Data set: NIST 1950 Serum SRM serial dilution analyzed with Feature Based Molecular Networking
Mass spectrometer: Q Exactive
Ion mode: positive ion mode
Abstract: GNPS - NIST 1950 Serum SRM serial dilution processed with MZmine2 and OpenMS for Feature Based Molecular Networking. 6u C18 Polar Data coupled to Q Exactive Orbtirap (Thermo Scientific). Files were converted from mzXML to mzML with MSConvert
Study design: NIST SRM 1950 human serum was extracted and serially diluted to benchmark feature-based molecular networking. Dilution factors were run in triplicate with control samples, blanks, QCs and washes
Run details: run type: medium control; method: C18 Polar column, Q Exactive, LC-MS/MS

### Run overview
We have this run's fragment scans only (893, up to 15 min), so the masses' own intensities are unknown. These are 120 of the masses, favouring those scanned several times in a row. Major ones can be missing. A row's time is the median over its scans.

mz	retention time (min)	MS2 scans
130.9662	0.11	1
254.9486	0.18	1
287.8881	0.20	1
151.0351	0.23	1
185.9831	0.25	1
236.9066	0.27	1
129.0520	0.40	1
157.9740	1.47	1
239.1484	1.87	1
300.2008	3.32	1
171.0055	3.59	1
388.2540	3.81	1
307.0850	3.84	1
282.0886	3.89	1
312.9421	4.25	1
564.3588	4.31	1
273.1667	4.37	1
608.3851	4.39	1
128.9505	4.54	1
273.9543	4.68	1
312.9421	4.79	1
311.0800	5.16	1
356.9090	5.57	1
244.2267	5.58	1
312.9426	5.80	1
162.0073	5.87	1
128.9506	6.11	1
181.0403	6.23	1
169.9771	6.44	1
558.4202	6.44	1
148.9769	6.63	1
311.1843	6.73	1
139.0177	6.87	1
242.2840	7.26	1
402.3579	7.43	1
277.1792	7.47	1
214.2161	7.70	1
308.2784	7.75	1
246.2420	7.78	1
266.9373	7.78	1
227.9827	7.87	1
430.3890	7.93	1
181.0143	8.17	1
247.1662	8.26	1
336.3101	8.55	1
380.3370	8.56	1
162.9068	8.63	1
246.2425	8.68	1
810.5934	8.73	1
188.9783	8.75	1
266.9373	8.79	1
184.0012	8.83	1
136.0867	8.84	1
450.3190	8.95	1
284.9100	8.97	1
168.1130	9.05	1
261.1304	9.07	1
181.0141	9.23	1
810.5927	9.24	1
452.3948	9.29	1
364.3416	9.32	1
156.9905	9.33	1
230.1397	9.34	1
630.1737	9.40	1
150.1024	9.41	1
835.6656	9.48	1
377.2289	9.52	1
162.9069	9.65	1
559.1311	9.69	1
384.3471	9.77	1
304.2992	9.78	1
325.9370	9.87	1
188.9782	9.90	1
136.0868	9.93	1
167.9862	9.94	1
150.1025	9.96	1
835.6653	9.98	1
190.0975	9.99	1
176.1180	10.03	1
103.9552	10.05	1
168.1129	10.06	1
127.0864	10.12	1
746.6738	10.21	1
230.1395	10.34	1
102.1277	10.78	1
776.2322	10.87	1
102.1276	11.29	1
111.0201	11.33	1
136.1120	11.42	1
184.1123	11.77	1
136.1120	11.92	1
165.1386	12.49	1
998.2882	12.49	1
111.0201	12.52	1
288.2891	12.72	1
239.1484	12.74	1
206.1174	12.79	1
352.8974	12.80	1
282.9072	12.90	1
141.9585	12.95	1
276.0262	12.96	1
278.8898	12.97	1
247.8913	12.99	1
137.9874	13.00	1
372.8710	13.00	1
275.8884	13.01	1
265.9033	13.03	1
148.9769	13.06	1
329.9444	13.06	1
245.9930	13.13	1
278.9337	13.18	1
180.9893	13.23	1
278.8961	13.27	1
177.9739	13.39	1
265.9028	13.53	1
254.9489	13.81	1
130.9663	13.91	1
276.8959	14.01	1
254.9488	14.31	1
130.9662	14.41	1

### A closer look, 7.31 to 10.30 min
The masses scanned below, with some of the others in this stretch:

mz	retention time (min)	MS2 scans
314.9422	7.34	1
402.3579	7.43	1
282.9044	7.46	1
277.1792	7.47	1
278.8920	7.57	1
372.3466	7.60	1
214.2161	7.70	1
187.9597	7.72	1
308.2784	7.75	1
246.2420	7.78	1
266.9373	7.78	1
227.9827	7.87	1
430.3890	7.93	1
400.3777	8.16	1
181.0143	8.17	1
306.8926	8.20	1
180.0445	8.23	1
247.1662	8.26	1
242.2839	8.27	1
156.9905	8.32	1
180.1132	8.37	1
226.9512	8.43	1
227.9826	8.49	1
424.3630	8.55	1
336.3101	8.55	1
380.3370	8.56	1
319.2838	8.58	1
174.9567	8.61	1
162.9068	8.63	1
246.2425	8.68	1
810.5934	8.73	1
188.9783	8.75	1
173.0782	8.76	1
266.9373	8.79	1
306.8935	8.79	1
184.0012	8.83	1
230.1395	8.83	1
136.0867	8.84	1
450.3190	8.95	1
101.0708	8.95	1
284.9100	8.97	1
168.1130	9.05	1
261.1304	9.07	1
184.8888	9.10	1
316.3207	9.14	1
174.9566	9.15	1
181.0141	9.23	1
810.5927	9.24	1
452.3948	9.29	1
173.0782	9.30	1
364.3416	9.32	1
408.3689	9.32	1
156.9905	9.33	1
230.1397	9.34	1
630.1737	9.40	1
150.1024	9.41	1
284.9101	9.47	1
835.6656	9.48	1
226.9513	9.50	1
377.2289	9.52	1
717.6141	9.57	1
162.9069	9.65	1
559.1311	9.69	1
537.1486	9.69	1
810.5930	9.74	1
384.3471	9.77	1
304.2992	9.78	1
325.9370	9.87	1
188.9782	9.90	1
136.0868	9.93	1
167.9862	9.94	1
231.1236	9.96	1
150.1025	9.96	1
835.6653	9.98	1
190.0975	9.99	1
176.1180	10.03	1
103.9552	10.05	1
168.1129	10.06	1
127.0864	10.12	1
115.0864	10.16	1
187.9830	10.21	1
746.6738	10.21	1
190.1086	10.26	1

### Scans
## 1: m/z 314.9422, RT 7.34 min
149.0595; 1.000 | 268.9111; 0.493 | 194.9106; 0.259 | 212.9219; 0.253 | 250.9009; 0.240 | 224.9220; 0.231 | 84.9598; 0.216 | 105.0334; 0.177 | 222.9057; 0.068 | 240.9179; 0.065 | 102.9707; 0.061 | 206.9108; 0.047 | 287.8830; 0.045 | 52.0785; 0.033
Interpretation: Reads as inorganic or metal-containing ion. Estimated probability 0.80.

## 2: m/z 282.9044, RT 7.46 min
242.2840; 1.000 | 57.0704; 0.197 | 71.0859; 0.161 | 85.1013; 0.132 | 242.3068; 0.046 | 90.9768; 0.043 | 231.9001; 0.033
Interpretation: No formula scored well. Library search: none.

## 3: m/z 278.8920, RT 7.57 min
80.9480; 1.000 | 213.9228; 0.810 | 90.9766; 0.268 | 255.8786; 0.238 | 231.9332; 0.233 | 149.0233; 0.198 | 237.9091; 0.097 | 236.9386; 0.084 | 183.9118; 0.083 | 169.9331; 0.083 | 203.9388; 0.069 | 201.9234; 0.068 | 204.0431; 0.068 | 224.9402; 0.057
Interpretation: Reads as inorganic or metal-containing ion. Estimated probability 0.80.

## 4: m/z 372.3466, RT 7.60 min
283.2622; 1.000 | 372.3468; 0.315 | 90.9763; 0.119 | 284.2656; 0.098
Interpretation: Likely 2-hexadecanoyloxyethyl-(2-hydroxyethyl)-dimethylazanium, CCCCCCCCCCCCCCCC(=O)OCC[N+](C)(C)CCO or a close isomer (C22H46NO3, [M]+). Estimated probability 0.79.
Fragment ions:
- 372.3468 C22H46NO3+ (precursor)
- 283.2622 C18H35O2+ (C4H11NO lost)

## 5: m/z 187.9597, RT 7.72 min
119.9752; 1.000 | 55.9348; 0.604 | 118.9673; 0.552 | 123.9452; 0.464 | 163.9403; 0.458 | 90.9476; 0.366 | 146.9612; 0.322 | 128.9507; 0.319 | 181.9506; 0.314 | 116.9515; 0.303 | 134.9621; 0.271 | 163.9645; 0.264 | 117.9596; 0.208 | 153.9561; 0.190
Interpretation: Reads as inorganic or metal-containing ion. Estimated probability 0.80.

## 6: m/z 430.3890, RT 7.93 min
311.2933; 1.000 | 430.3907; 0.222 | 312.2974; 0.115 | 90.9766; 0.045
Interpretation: Tentatively bis(2-hydroxyethyl)-methyl-(2-octadecanoyloxyethyl)azanium, CCCCCCCCCCCCCCCCCC(=O)OCC[N+](C)(CCO)CCO or a related isomer (C25H52NO4, [M]+). Estimated probability 0.61.
Fragment ions:
- 430.3907 C25H52NO4+ (precursor)
- 311.2933 C20H39O2+ (C5H13NO2 lost)

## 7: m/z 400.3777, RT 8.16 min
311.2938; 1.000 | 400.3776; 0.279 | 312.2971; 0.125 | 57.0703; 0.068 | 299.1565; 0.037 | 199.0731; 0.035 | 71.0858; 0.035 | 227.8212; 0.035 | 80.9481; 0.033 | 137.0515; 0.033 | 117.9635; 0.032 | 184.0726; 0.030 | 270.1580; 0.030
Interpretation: Candidate ion formulas, none certain: C24H50NO3+ 0.65. Top candidate: [M+H]+ of C24H49NO3. If C24H50NO3+: assigned product ions: 311.2938 C20H39O2+, 57.0703 C4H9+. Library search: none.

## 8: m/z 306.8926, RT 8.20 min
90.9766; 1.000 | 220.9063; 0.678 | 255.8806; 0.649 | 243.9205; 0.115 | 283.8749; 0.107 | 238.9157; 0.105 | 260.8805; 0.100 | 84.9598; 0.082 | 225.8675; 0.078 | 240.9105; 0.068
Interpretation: Reads as inorganic or metal-containing ion. Estimated probability 0.80.

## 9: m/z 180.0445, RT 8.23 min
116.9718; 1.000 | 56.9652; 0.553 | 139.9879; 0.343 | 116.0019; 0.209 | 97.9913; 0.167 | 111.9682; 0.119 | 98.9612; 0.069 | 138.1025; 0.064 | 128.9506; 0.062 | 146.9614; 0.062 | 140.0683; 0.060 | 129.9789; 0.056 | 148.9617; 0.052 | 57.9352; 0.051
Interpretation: Reads as inorganic or metal-containing ion. Estimated probability 0.80.

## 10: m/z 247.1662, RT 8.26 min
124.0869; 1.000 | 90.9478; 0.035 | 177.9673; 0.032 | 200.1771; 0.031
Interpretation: Best ion formula, uncertain: C12H19N6+. Estimated probability 0.71.
Fragment ions:
- 124.0869 C6H10N3+ (C6H9N3 lost)

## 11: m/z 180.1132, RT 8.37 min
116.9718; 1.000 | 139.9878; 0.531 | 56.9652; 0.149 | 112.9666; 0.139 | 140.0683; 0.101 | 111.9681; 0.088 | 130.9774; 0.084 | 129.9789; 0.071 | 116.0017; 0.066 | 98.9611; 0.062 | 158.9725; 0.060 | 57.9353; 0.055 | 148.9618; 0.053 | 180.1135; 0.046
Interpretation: Best ion formula, uncertain: C9H14N3O+. Another ion of the same compound would help confirm this. Some main peaks are unassigned, so the spectrum may be mixed.

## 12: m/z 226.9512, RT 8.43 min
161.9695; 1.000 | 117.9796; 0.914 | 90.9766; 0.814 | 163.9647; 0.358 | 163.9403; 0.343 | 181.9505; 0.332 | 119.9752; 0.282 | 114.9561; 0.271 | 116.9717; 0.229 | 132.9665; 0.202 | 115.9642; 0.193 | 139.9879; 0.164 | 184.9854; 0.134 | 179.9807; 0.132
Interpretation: Reads as salt cluster ion. Estimated probability 0.80.

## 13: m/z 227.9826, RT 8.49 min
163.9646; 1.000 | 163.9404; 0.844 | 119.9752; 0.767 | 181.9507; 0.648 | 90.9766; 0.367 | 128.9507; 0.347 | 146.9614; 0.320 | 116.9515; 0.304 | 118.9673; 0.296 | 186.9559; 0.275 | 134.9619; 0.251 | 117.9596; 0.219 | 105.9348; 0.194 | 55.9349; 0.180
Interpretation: Reads as inorganic or metal-containing ion. Estimated probability 0.80.

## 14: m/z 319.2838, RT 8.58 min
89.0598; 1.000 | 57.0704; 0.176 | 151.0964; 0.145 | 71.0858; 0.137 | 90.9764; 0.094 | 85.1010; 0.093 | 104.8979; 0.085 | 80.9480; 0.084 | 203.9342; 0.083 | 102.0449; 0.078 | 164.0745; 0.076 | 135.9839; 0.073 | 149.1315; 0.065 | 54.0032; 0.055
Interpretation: Tentatively Triethylene Glycol Monododecyl Ether, CCCCCCCCCCCCOCCOCCOCCO or a related isomer (C18H38O4, [M+H]+). Another ion of the same compound would help confirm this. Estimated probability 0.55.
Fragment ions:
- 151.0964 C6H15O4+ (C12H24 lost)
- 149.1315 C11H17+
- 85.1010 C6H13+
- 71.0858 C5H11+
- 57.0704 C4H9+

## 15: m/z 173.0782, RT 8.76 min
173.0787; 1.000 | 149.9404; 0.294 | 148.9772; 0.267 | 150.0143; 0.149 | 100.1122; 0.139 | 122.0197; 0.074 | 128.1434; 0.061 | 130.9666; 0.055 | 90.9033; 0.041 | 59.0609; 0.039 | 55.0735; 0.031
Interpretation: Best ion formula, uncertain: C6H14NaO4+. This spectrum alone may not be enough to confirm it.

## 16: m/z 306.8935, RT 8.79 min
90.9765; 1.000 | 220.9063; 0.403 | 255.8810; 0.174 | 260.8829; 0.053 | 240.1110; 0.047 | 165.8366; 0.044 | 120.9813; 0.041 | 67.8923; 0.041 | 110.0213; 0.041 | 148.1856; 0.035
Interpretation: Reads as inorganic or metal-containing ion. Estimated probability 0.80.

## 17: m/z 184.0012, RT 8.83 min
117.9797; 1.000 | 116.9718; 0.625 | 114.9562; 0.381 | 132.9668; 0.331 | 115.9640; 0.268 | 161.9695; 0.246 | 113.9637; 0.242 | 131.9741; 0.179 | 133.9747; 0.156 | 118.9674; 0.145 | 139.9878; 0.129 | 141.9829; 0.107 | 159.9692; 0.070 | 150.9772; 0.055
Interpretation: Reads as inorganic or metal-containing ion. Estimated probability 0.80.

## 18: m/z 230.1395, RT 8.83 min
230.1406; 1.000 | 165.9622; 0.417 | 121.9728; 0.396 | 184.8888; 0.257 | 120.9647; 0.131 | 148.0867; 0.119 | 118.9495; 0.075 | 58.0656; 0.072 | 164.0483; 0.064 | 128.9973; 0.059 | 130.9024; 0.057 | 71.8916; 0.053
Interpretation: No formula scored well. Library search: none.

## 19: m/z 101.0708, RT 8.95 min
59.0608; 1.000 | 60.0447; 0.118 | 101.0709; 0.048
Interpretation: Ion C4H9N2O+, likely [M+H]+ of C4H8N2O; structure open. Estimated probability 0.82. Class: Carboxylic acids and derivatives.
Candidates for C4H8N2O [M+H]+, with the chance of each:
- 0.18 N-(1-aminoethylidene)acetamide, CC(=O)N=C(C)N
- 0.05 N-(methyliminomethyl)acetamide, CN=CNC(C)=O
- 0.77 none of these
Fragment ions:
- 101.0709 C4H9N2O+ (precursor)
- 60.0447 C2H6NO+ (C2H3N lost)
- 59.0608 C2H7N2+ (C2H2O lost)

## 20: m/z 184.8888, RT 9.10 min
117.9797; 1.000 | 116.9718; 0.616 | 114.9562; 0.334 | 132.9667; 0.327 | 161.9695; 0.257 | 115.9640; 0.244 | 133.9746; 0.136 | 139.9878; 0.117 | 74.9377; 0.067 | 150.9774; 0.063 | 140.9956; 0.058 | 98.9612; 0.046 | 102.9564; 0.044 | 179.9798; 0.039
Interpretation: Reads as inorganic or metal-containing ion. Estimated probability 0.80.

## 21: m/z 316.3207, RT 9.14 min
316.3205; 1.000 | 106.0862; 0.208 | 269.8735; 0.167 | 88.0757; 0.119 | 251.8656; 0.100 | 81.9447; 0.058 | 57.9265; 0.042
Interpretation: Best ion formula, uncertain: C19H42NO2+.

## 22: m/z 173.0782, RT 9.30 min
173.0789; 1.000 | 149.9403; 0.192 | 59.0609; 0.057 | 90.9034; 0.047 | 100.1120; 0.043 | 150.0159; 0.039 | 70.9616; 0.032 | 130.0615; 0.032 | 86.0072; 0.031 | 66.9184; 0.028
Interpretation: No formula scored well. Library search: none.

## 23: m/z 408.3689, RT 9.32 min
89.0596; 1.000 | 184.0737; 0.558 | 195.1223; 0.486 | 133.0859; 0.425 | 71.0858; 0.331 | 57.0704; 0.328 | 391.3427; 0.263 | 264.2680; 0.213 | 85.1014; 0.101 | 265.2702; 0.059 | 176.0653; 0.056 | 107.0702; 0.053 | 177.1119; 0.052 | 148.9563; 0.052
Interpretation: Precursor loses NH3 to 391.3427. No formula scored well. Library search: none.

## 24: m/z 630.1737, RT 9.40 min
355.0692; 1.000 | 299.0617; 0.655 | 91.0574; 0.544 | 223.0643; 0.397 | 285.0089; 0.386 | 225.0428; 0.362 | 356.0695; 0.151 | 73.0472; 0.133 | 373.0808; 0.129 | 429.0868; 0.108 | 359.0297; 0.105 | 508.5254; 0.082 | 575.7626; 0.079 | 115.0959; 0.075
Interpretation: Reads as siloxane background ion. Estimated probability 0.95.

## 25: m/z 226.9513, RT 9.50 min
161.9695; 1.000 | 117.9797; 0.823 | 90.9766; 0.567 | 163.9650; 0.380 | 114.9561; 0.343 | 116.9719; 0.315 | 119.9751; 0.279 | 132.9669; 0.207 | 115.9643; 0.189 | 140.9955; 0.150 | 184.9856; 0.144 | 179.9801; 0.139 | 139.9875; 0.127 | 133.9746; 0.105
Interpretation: Reads as salt cluster ion. Estimated probability 0.80.

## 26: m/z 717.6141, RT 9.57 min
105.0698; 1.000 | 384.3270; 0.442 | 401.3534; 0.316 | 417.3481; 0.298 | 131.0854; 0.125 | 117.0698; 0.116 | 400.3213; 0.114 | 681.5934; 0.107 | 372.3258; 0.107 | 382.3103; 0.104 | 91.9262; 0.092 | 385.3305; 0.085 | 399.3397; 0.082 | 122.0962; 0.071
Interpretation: Precursor loses 2 H2O to 681.5934. Candidate ion formulas, none certain: C44H81N2O5+ 0.41. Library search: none.

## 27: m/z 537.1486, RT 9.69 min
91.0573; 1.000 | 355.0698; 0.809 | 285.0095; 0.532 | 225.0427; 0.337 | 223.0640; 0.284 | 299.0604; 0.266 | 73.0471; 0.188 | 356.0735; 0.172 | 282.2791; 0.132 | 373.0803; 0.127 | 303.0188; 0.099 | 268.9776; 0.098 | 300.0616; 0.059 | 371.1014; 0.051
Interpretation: Reads as siloxane background ion. Estimated probability 0.95.

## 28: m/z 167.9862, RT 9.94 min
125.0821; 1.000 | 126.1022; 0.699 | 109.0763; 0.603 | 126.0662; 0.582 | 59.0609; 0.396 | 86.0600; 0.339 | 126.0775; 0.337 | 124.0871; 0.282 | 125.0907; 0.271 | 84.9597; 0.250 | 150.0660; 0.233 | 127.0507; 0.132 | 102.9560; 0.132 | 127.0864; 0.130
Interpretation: No formula scored well. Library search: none.

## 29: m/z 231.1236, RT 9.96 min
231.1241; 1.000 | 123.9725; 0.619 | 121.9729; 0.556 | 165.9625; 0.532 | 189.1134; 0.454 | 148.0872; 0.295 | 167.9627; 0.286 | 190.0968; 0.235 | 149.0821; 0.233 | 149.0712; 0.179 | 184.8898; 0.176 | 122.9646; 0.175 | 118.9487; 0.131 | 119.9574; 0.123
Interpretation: Best ion formula, uncertain: C12H15N4O+. Another ion of the same compound would help confirm this.

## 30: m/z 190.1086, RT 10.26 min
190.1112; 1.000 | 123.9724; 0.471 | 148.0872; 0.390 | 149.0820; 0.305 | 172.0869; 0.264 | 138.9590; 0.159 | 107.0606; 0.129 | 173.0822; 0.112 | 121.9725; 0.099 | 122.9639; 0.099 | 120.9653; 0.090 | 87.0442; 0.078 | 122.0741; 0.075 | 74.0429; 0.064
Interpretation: Precursor loses NH3 to 173.0822. No formula scored well. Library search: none.

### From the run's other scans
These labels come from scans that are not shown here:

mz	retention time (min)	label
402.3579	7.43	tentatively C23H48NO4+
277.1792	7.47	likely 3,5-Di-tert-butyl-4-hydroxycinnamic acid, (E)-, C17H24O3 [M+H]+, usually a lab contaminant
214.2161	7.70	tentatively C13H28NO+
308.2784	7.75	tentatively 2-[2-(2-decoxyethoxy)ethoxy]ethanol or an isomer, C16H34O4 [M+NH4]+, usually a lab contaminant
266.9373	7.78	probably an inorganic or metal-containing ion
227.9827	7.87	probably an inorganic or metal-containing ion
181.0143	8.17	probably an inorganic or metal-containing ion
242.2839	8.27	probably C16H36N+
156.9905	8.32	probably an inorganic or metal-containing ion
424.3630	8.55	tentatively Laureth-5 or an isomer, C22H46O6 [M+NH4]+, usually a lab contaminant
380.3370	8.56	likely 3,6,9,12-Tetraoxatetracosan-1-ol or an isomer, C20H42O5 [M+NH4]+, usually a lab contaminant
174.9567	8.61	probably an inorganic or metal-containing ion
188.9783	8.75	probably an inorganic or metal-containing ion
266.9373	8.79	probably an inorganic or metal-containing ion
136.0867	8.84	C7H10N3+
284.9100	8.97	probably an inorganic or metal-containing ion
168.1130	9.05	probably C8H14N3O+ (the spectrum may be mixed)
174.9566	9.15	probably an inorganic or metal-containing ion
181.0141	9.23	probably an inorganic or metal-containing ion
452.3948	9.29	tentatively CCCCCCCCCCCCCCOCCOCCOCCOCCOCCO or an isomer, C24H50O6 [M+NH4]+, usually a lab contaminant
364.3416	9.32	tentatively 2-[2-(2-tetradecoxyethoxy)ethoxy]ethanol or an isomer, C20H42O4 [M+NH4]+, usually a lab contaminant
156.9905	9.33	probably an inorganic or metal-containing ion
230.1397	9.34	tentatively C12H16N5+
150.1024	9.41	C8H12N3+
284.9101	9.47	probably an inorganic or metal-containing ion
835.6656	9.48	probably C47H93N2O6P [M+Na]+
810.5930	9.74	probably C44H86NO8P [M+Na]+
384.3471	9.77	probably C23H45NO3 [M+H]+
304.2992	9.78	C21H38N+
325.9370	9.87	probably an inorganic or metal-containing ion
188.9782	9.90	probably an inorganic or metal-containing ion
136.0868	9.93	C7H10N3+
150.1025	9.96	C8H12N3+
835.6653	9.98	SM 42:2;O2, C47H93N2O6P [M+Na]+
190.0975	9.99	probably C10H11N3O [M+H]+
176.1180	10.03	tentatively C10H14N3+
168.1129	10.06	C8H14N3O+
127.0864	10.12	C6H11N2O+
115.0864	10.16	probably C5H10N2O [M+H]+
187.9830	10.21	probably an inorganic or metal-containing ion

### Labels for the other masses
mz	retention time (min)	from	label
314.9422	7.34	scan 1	probably an inorganic or metal-containing ion
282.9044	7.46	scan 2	no label
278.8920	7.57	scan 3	probably an inorganic or metal-containing ion
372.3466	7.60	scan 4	likely 2-hexadecanoyloxyethyl-(2-hydroxyethyl)-dimethylazanium or an isomer, C22H46NO3 [M]+
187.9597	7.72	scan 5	probably an inorganic or metal-containing ion
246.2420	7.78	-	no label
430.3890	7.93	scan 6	tentatively bis(2-hydroxyethyl)-methyl-(2-octadecanoyloxyethyl)azanium or an isomer, C25H52NO4 [M]+, usually a lab contaminant
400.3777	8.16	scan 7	no label
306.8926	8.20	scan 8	probably an inorganic or metal-containing ion
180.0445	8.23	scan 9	probably an inorganic or metal-containing ion
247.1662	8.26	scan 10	tentatively C12H19N6+
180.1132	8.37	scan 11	tentatively C9H14N3O+ (the spectrum may be mixed)
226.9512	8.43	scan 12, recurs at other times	probably a salt cluster ion (perhaps background, or a peak's tail)
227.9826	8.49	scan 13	probably an inorganic or metal-containing ion
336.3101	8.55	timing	probably [M+NH4]+ of the molecule that gives 319.2838 (tentatively Triethylene Glycol Monododecyl Ether or an isomer), usually a lab contaminant
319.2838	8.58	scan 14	tentatively Triethylene Glycol Monododecyl Ether or an isomer, C18H38O4 [M+H]+, usually a lab contaminant
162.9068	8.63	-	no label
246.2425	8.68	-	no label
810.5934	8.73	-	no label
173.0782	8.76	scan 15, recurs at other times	tentatively C6H14NaO4+ (perhaps background, or a peak's tail)
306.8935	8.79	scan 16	probably an inorganic or metal-containing ion
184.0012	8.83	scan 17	probably an inorganic or metal-containing ion
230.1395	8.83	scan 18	no label
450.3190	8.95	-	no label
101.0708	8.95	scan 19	probably C4H8N2O [M+H]+
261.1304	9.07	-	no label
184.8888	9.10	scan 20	probably an inorganic or metal-containing ion
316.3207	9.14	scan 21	tentatively C19H42NO2+
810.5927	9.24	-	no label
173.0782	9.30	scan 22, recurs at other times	no label (perhaps background, or a peak's tail)
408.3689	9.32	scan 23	no label
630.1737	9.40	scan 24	probably a siloxane background ion
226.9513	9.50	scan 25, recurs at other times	probably a salt cluster ion (perhaps background, or a peak's tail)
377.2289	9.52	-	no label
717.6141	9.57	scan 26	no label
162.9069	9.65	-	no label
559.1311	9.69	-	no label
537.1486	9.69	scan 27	probably a siloxane background ion
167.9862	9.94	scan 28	no label
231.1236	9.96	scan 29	tentatively C12H15N4O+
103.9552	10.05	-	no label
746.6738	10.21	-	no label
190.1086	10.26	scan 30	no label

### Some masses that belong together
- At 8.58 min, 2 masses probably come from one molecule, tentatively Triethylene Glycol Monododecyl Ether or an isomer (C18H38O4), usually a lab contaminant: 319.2838 [M+H]+ and 336.3101 [M+NH4]+.